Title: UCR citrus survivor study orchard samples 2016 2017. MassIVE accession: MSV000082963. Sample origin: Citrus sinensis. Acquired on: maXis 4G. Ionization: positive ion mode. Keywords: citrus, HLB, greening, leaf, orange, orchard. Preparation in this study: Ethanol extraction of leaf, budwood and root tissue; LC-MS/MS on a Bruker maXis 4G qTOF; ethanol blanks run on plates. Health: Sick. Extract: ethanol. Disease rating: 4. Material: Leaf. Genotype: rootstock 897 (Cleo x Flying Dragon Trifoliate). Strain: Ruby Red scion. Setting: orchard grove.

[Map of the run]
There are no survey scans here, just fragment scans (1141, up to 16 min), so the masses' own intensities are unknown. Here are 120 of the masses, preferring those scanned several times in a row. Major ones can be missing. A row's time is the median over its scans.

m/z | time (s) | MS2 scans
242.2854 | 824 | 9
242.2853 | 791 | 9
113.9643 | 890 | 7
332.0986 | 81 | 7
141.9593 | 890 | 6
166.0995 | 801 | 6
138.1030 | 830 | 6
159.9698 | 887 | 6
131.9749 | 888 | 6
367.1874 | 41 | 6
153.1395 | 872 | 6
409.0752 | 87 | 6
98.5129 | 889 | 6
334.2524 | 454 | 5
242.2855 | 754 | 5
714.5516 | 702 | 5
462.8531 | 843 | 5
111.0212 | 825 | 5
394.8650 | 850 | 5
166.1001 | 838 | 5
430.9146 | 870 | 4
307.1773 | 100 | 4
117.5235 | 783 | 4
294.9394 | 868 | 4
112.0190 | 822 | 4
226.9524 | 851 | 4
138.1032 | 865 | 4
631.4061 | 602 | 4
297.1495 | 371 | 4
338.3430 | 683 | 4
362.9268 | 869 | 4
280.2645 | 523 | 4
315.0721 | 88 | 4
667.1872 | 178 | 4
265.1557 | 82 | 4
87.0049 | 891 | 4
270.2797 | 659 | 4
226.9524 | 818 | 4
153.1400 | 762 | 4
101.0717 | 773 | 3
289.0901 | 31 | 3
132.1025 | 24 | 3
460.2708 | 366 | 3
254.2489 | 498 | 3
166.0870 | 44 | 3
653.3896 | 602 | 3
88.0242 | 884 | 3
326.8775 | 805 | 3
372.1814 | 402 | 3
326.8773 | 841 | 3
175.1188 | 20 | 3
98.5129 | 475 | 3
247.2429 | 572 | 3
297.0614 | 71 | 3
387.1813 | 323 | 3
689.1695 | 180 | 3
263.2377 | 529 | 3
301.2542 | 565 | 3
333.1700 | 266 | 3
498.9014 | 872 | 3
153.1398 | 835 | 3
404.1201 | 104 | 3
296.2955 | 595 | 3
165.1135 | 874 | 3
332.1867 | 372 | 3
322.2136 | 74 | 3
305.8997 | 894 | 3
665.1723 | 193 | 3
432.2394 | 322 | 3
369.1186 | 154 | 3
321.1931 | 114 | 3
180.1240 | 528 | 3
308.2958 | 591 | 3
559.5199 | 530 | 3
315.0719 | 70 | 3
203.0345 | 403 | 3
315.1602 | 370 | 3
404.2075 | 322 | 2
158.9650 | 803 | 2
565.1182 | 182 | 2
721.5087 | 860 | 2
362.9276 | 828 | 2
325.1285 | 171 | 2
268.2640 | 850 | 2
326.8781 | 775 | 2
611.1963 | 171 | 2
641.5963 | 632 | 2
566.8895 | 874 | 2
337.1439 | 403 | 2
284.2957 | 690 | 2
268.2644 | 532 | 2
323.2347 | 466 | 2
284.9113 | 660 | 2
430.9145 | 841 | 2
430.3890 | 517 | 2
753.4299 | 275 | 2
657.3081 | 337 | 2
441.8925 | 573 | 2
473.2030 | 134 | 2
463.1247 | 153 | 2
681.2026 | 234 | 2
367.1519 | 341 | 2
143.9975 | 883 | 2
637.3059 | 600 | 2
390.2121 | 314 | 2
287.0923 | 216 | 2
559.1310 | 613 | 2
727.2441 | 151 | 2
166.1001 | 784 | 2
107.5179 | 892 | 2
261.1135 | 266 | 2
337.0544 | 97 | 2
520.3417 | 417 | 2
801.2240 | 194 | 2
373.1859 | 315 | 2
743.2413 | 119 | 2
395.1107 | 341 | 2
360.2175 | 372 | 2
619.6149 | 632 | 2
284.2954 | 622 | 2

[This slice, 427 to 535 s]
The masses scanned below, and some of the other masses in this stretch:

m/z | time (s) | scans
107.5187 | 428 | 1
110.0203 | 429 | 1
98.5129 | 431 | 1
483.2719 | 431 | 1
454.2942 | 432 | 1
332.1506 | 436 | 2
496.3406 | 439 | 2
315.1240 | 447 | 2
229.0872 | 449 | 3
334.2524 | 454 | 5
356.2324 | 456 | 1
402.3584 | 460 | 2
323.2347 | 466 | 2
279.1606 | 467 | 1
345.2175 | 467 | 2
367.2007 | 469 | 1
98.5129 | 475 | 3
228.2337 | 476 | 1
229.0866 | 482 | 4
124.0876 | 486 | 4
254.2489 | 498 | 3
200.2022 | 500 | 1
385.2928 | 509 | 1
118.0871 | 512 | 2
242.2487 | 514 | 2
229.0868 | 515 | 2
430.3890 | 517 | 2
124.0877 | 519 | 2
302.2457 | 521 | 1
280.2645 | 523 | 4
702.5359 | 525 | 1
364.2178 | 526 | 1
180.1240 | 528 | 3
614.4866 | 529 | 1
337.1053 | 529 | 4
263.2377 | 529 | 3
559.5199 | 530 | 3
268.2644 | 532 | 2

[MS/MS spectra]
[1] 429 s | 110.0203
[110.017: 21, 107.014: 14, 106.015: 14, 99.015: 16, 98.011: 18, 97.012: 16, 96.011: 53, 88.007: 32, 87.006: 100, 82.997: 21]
Reads as inorganic or metal-containing ion. A better scan would help confirm this. Confidence 0.90.

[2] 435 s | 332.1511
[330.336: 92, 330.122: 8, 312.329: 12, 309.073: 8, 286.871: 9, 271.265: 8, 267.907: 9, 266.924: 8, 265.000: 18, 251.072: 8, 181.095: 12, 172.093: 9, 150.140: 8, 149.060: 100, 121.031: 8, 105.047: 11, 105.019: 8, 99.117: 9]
Ion formula probably C18H22NO5+. A better scan would help confirm this. Some main peaks are unassigned, so the spectrum may be mixed.

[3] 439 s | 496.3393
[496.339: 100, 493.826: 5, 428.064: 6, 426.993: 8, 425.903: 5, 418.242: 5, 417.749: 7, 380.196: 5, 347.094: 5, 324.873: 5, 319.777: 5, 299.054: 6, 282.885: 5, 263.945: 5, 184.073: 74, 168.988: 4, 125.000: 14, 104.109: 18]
Ion formula C24H51NO7P+; adduct and structure open. Confidence 1.00. Likely class: Glycerophospholipids.
Peak assignments: 496.339: C24H51NO7P+ precursor | 184.073: C5H15NO4P+ | 125.000: C2H6O4P+

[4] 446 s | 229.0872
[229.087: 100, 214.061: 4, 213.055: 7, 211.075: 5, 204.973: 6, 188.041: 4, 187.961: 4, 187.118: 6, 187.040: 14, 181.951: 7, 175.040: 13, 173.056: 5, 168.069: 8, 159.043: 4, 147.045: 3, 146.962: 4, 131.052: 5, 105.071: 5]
C14H13O3+; most likely C14H12O3 as [M+H]+. No structure assigned.

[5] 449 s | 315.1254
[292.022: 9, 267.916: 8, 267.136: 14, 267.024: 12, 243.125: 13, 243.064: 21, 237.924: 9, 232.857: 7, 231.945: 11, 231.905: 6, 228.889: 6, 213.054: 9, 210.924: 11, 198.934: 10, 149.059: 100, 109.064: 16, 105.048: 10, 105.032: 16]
Ion formula probably C18H19O5+. A better scan would help confirm this.

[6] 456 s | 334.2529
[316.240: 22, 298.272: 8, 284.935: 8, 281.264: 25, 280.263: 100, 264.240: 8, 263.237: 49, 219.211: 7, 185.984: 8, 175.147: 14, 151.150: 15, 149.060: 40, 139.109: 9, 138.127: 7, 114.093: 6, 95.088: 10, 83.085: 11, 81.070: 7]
Low-mass fragments fit 151.150 C11H19+, 83.085 C6H11+. No confident formula. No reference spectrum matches.

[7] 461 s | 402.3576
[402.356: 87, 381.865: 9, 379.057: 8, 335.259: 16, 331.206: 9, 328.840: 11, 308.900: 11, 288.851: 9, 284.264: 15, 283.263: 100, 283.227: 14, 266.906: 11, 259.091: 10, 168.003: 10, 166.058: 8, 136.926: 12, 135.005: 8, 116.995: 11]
Ion formula probably C23H48NO4+.

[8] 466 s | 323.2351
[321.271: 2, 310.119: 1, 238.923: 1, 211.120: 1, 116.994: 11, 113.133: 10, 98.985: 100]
[M+H]+ of C16H35O4P; best candidate, uncertain: Bis(2-ethylhexyl) phosphate, CCCCC(CC)COP(=O)(O)OCC(CC)CCCC. Confidence 0.62. Likely class: Organic phosphoric acids and derivatives.
Peak assignments: 113.133: C8H17+ | 98.985: H4O4P+
Chance of each structure for C16H35O4P [M+H]+: Bis(2-ethylhexyl) phosphate, CCCCC(CC)COP(=O)(O)OCC(CC)CCCC 62% | not listed 38%

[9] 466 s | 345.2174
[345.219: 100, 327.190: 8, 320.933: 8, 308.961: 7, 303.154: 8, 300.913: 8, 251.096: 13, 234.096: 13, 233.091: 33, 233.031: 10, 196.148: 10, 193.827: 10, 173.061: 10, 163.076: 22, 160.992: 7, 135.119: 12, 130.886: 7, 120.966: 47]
Appears at about the same time as scan 8, and together they fit one molecule, C16H35O4P, as [M+H]+ there and [M+Na]+ here. The ion is then C16H35NaO4P+.

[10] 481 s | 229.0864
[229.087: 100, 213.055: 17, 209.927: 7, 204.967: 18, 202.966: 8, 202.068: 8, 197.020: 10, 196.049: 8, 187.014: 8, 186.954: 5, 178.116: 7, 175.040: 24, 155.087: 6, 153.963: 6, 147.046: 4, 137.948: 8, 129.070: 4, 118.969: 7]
Ion formula probably C14H13O3+.

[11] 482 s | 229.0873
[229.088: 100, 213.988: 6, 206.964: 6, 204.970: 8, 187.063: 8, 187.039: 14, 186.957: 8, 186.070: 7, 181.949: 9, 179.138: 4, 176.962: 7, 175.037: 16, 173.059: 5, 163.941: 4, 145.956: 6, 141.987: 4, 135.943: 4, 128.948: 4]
Ion formula C14H13O3+; adduct and structure open. A better scan would help confirm this.

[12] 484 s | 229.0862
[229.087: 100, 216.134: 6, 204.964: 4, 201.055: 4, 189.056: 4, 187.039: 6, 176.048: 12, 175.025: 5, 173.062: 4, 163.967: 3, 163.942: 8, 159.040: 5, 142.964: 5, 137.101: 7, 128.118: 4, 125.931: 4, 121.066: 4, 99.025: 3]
Ion formula probably C14H13O3+.

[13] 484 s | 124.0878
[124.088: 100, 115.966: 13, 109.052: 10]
Ion formula probably C6H10N3+. A better scan would help confirm this.

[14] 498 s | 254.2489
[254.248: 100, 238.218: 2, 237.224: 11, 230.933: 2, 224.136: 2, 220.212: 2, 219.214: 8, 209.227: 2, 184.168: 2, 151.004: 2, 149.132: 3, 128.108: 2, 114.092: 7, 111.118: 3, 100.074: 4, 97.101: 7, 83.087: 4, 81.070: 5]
Likely the lipid FA 16:1 amide (C16H31NO, [M+H]+). Confidence 0.75.
Peak assignments: 254.248: C16H32NO+ precursor | 238.218: C15H28NO+ (loss of CH4) | 237.224: C16H29O+ (loss of NH3) | 209.227: C15H29+ (loss of CH3NO) | 128.108: C7H14NO+ | 114.092: C6H12NO+ | 111.118: C8H15+ | 97.101: C7H13+ | 83.087: C6H11+ | 81.070: C6H9+

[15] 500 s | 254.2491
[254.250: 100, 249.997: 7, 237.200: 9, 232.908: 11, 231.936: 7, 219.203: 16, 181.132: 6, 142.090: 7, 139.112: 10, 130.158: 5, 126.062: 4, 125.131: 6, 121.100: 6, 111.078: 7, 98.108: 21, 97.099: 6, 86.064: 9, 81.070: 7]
Ion formula C16H32NO+; adduct and structure open. A better scan would help confirm this.

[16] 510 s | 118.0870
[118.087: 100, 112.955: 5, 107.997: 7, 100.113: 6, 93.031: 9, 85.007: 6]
Ion formula probably C5H12NO2+. A better scan would help confirm this.

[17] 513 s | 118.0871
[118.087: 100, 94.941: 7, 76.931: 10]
Ion formula probably C5H12NO2+.

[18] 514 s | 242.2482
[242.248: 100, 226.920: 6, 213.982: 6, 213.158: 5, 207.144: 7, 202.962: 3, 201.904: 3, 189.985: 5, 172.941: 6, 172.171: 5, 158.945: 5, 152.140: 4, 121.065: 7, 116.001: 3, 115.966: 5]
Ion formula probably C15H32NO+. A better scan would help confirm this.

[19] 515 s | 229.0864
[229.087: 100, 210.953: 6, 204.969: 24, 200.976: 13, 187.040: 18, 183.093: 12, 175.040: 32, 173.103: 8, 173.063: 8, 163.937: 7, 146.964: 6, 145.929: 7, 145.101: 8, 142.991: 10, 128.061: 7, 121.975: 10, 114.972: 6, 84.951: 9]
C14H13O3+; most likely C14H12O3 as [M+H]+. No structure assigned.

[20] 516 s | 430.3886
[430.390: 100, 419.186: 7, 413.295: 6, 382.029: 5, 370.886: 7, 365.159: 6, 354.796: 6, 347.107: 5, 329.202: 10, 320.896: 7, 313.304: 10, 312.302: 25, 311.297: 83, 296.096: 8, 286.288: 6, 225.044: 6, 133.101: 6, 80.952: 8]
Ion formula probably C25H52NO4+. A better scan would help confirm this. Confidence 0.79.
Peak assignments: 430.390: C25H52NO4+ precursor | 311.297: C20H39O2+ | 133.101: C10H13+

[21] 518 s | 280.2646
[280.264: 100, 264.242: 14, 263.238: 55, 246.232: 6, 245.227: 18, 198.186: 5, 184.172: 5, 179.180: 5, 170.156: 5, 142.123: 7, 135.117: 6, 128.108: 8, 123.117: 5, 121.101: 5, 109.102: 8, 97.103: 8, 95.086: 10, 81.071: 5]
A weak lead: FA 18:2 amide, C18H33NO, [M+H]+. Confidence 0.58.
Peak assignments: 280.264: C18H34NO+ precursor | 263.238: C18H31O+ (loss of NH3) | 245.227: C18H29+ (loss of H2O + NH3) | 198.186: C12H24NO+ (loss of C6H10) | 184.172: C11H22NO+ (loss of C7H12) | 179.180: C13H23+ | 170.156: C10H20NO+ | 142.123: C8H16NO+ | 135.117: C10H15+ | 128.108: C7H14NO+ | 123.117: C9H15+ | 121.101: C9H13+ | 109.102: C8H13+ | 97.103: C7H13+ | 95.086: C7H11+ | 81.071: C6H9+

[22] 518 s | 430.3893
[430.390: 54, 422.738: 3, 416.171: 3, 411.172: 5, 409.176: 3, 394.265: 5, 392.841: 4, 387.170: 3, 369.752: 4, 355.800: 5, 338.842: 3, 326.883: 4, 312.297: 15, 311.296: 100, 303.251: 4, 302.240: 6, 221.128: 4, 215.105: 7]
Ion formula probably C25H52NO4+. Confidence 0.80.
Peak assignments: 430.390: C25H52NO4+ precursor | 311.296: C20H39O2+

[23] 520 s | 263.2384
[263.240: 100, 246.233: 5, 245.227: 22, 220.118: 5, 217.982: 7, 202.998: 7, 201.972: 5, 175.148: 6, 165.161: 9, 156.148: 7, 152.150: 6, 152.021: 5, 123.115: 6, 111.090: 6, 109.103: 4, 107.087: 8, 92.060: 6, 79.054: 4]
Ion formula C18H31O+; adduct and structure open. A better scan would help confirm this.

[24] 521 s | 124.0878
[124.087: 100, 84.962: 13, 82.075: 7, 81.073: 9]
Ion formula probably C6H10N3+. A better scan would help confirm this.

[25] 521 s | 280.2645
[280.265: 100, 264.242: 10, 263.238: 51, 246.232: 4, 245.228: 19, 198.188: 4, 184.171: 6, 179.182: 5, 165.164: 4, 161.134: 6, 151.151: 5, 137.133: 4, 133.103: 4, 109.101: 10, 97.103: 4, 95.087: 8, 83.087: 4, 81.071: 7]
A weak lead: FA 18:2 amide, C18H33NO, [M+H]+. Confidence 0.58.
Peak assignments: 280.265: C18H34NO+ precursor | 263.238: C18H31O+ (loss of NH3) | 245.228: C18H29+ (loss of H2O + NH3) | 198.188: C12H24NO+ (loss of C6H10) | 184.171: C11H22NO+ (loss of C7H12) | 179.182: C13H23+ | 165.164: C12H21+ | 137.133: C10H17+ | 133.103: C10H13+ | 109.101: C8H13+ | 95.087: C7H11+ | 83.087: C6H11+ | 81.071: C6H9+

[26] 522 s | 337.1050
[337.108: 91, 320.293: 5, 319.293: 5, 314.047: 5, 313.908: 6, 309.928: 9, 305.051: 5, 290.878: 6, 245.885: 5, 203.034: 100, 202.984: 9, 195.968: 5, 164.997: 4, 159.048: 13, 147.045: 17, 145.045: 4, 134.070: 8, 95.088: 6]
Ion formula probably C18H18NaO5+. A better scan would help confirm this. Confidence 0.84.
Peak assignments: 337.108: C18H18NaO5+ precursor | 147.045: C9H7O2+

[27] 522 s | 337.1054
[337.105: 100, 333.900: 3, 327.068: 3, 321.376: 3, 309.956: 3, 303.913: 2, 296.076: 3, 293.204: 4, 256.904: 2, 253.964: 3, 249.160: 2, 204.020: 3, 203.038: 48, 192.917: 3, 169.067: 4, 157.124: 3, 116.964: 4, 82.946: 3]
Ion formula probably C18H18NaO5+. A better scan would help confirm this.

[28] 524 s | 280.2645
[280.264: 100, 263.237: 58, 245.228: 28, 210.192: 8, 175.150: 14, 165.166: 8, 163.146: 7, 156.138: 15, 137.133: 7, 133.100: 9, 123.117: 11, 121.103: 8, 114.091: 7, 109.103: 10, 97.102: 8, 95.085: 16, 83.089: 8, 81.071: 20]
Likely the lipid FA 18:2 amide (C18H33NO, [M+H]+). Confidence 0.89.
Peak assignments: 280.264: C18H34NO+ precursor | 263.237: C18H31O+ (loss of NH3) | 245.228: C18H29+ (loss of H2O + NH3) | 165.166: C12H21+ | 156.138: C9H18NO+ | 137.133: C10H17+ | 123.117: C9H15+ | 114.091: C6H12NO+ | 109.103: C8H13+ | 97.102: C7H13+ | 95.085: C7H11+ | 81.071: C6H9+

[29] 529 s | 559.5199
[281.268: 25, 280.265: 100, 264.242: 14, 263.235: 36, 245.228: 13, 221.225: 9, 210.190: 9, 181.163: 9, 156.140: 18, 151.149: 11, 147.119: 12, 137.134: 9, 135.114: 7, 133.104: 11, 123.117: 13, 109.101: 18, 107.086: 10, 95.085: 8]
A weak lead: FA 18:2 amide, C18H33NO, [2M+H]+. Another ion of the same compound would help confirm this. Confidence 0.68.
Peak assignments: 280.265: C18H34NO+ | 245.228: C18H29+ | 156.140: C9H18NO+ | 151.149: C11H19+ | 137.134: C10H17+ | 135.114: C5H15N2O2+ | 123.117: C9H15+ | 109.101: C8H13+ | 107.086: C8H11+ | 95.085: C7H11+

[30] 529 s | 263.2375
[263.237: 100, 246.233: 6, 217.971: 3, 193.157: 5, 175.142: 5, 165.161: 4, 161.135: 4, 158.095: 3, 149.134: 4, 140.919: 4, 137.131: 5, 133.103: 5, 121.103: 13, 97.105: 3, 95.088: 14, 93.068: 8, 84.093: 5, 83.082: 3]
Elutes with scan 29, and the two masses fit one molecule, C18H33NO, as [2M+H]+ there and [M+H-NH3]+ here. That would make the ion C18H31O+.

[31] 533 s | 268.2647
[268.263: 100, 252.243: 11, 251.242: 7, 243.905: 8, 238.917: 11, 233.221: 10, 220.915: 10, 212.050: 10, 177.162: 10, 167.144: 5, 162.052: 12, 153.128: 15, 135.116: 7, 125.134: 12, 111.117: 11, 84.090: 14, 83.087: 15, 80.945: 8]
Ion formula probably C17H34NO+. A better scan would help confirm this.

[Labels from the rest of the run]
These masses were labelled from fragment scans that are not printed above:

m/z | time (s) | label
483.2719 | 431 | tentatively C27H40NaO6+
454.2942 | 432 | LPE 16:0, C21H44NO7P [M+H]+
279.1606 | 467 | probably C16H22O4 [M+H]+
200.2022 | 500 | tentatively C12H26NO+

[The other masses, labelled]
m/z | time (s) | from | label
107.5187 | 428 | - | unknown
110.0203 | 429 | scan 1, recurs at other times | probably an inorganic or metal-containing ion (perhaps background, or a peak's tail)
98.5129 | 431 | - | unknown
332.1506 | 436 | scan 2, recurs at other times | tentatively C18H22NO5+ (the spectrum may be mixed) (perhaps background, or a peak's tail)
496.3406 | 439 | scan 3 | C24H51NO7P+
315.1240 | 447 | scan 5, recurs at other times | tentatively C18H19O5+ (perhaps background, or a peak's tail)
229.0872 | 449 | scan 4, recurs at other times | probably C14H12O3 [M+H]+ (perhaps background, or a peak's tail)
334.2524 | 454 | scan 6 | unknown
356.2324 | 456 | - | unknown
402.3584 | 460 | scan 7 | tentatively C23H48NO4+
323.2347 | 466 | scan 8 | tentatively Bis(2-ethylhexyl) phosphate, C16H35O4P [M+H]+, usually a lab contaminant
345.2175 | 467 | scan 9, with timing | probably [M+Na]+ of the molecule that gives 323.2347 (tentatively Bis(2-ethylhexyl) phosphate), usually a lab contaminant
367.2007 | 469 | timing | probably [M+2Na-H]+ of the molecule that gives 323.2347 (tentatively Bis(2-ethylhexyl) phosphate), usually a lab contaminant
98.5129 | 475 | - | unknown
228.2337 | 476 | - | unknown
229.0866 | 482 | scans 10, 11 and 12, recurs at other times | tentatively C14H13O3+ (perhaps background, or a peak's tail)
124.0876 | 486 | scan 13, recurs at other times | tentatively C6H10N3+ (perhaps background, or a peak's tail)
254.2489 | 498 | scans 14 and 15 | likely FA 16:1 amide, C16H31NO [M+H]+
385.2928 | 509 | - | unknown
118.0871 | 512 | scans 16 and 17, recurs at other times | tentatively C5H12NO2+ (perhaps background, or a peak's tail)
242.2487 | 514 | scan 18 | tentatively C15H32NO+
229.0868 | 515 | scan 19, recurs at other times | probably C14H12O3 [M+H]+ (perhaps background, or a peak's tail)
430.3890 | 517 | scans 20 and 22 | tentatively C25H52NO4+
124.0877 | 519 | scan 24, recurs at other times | tentatively C6H10N3+ (perhaps background, or a peak's tail)
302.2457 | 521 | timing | probably [M+Na]+ of the molecule that gives 280.2645 (likely FA 18:2 amide)
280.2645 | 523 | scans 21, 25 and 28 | likely FA 18:2 amide, C18H33NO [M+H]+
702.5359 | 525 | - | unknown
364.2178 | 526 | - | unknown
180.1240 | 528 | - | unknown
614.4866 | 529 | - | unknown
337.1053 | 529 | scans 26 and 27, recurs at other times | tentatively C18H18NaO5+ (perhaps background, or a peak's tail)
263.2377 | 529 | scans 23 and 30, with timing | probably [M+H-NH3]+ of the molecule that gives 559.5199 (tentatively FA 18:2 amide)
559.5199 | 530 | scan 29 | tentatively FA 18:2 amide, C18H33NO [2M+H]+
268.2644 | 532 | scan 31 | tentatively C17H34NO+

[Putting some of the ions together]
- At 466 s, 3 masses probably come from one molecule, tentatively Bis(2-ethylhexyl) phosphate (C16H35O4P), usually a lab contaminant: 323.2347 [M+H]+, 345.2175 [M+Na]+ and 367.2007 [M+2Na-H]+.
- At 523 s, 2 masses probably come from one molecule, likely FA 18:2 amide (C18H33NO): 280.2645 [M+H]+ and 302.2457 [M+Na]+.
- At 530 s, 2 masses probably come from one molecule, tentatively FA 18:2 amide (C18H33NO): 559.5199 [2M+H]+ and 263.2377 [M+H-NH3]+.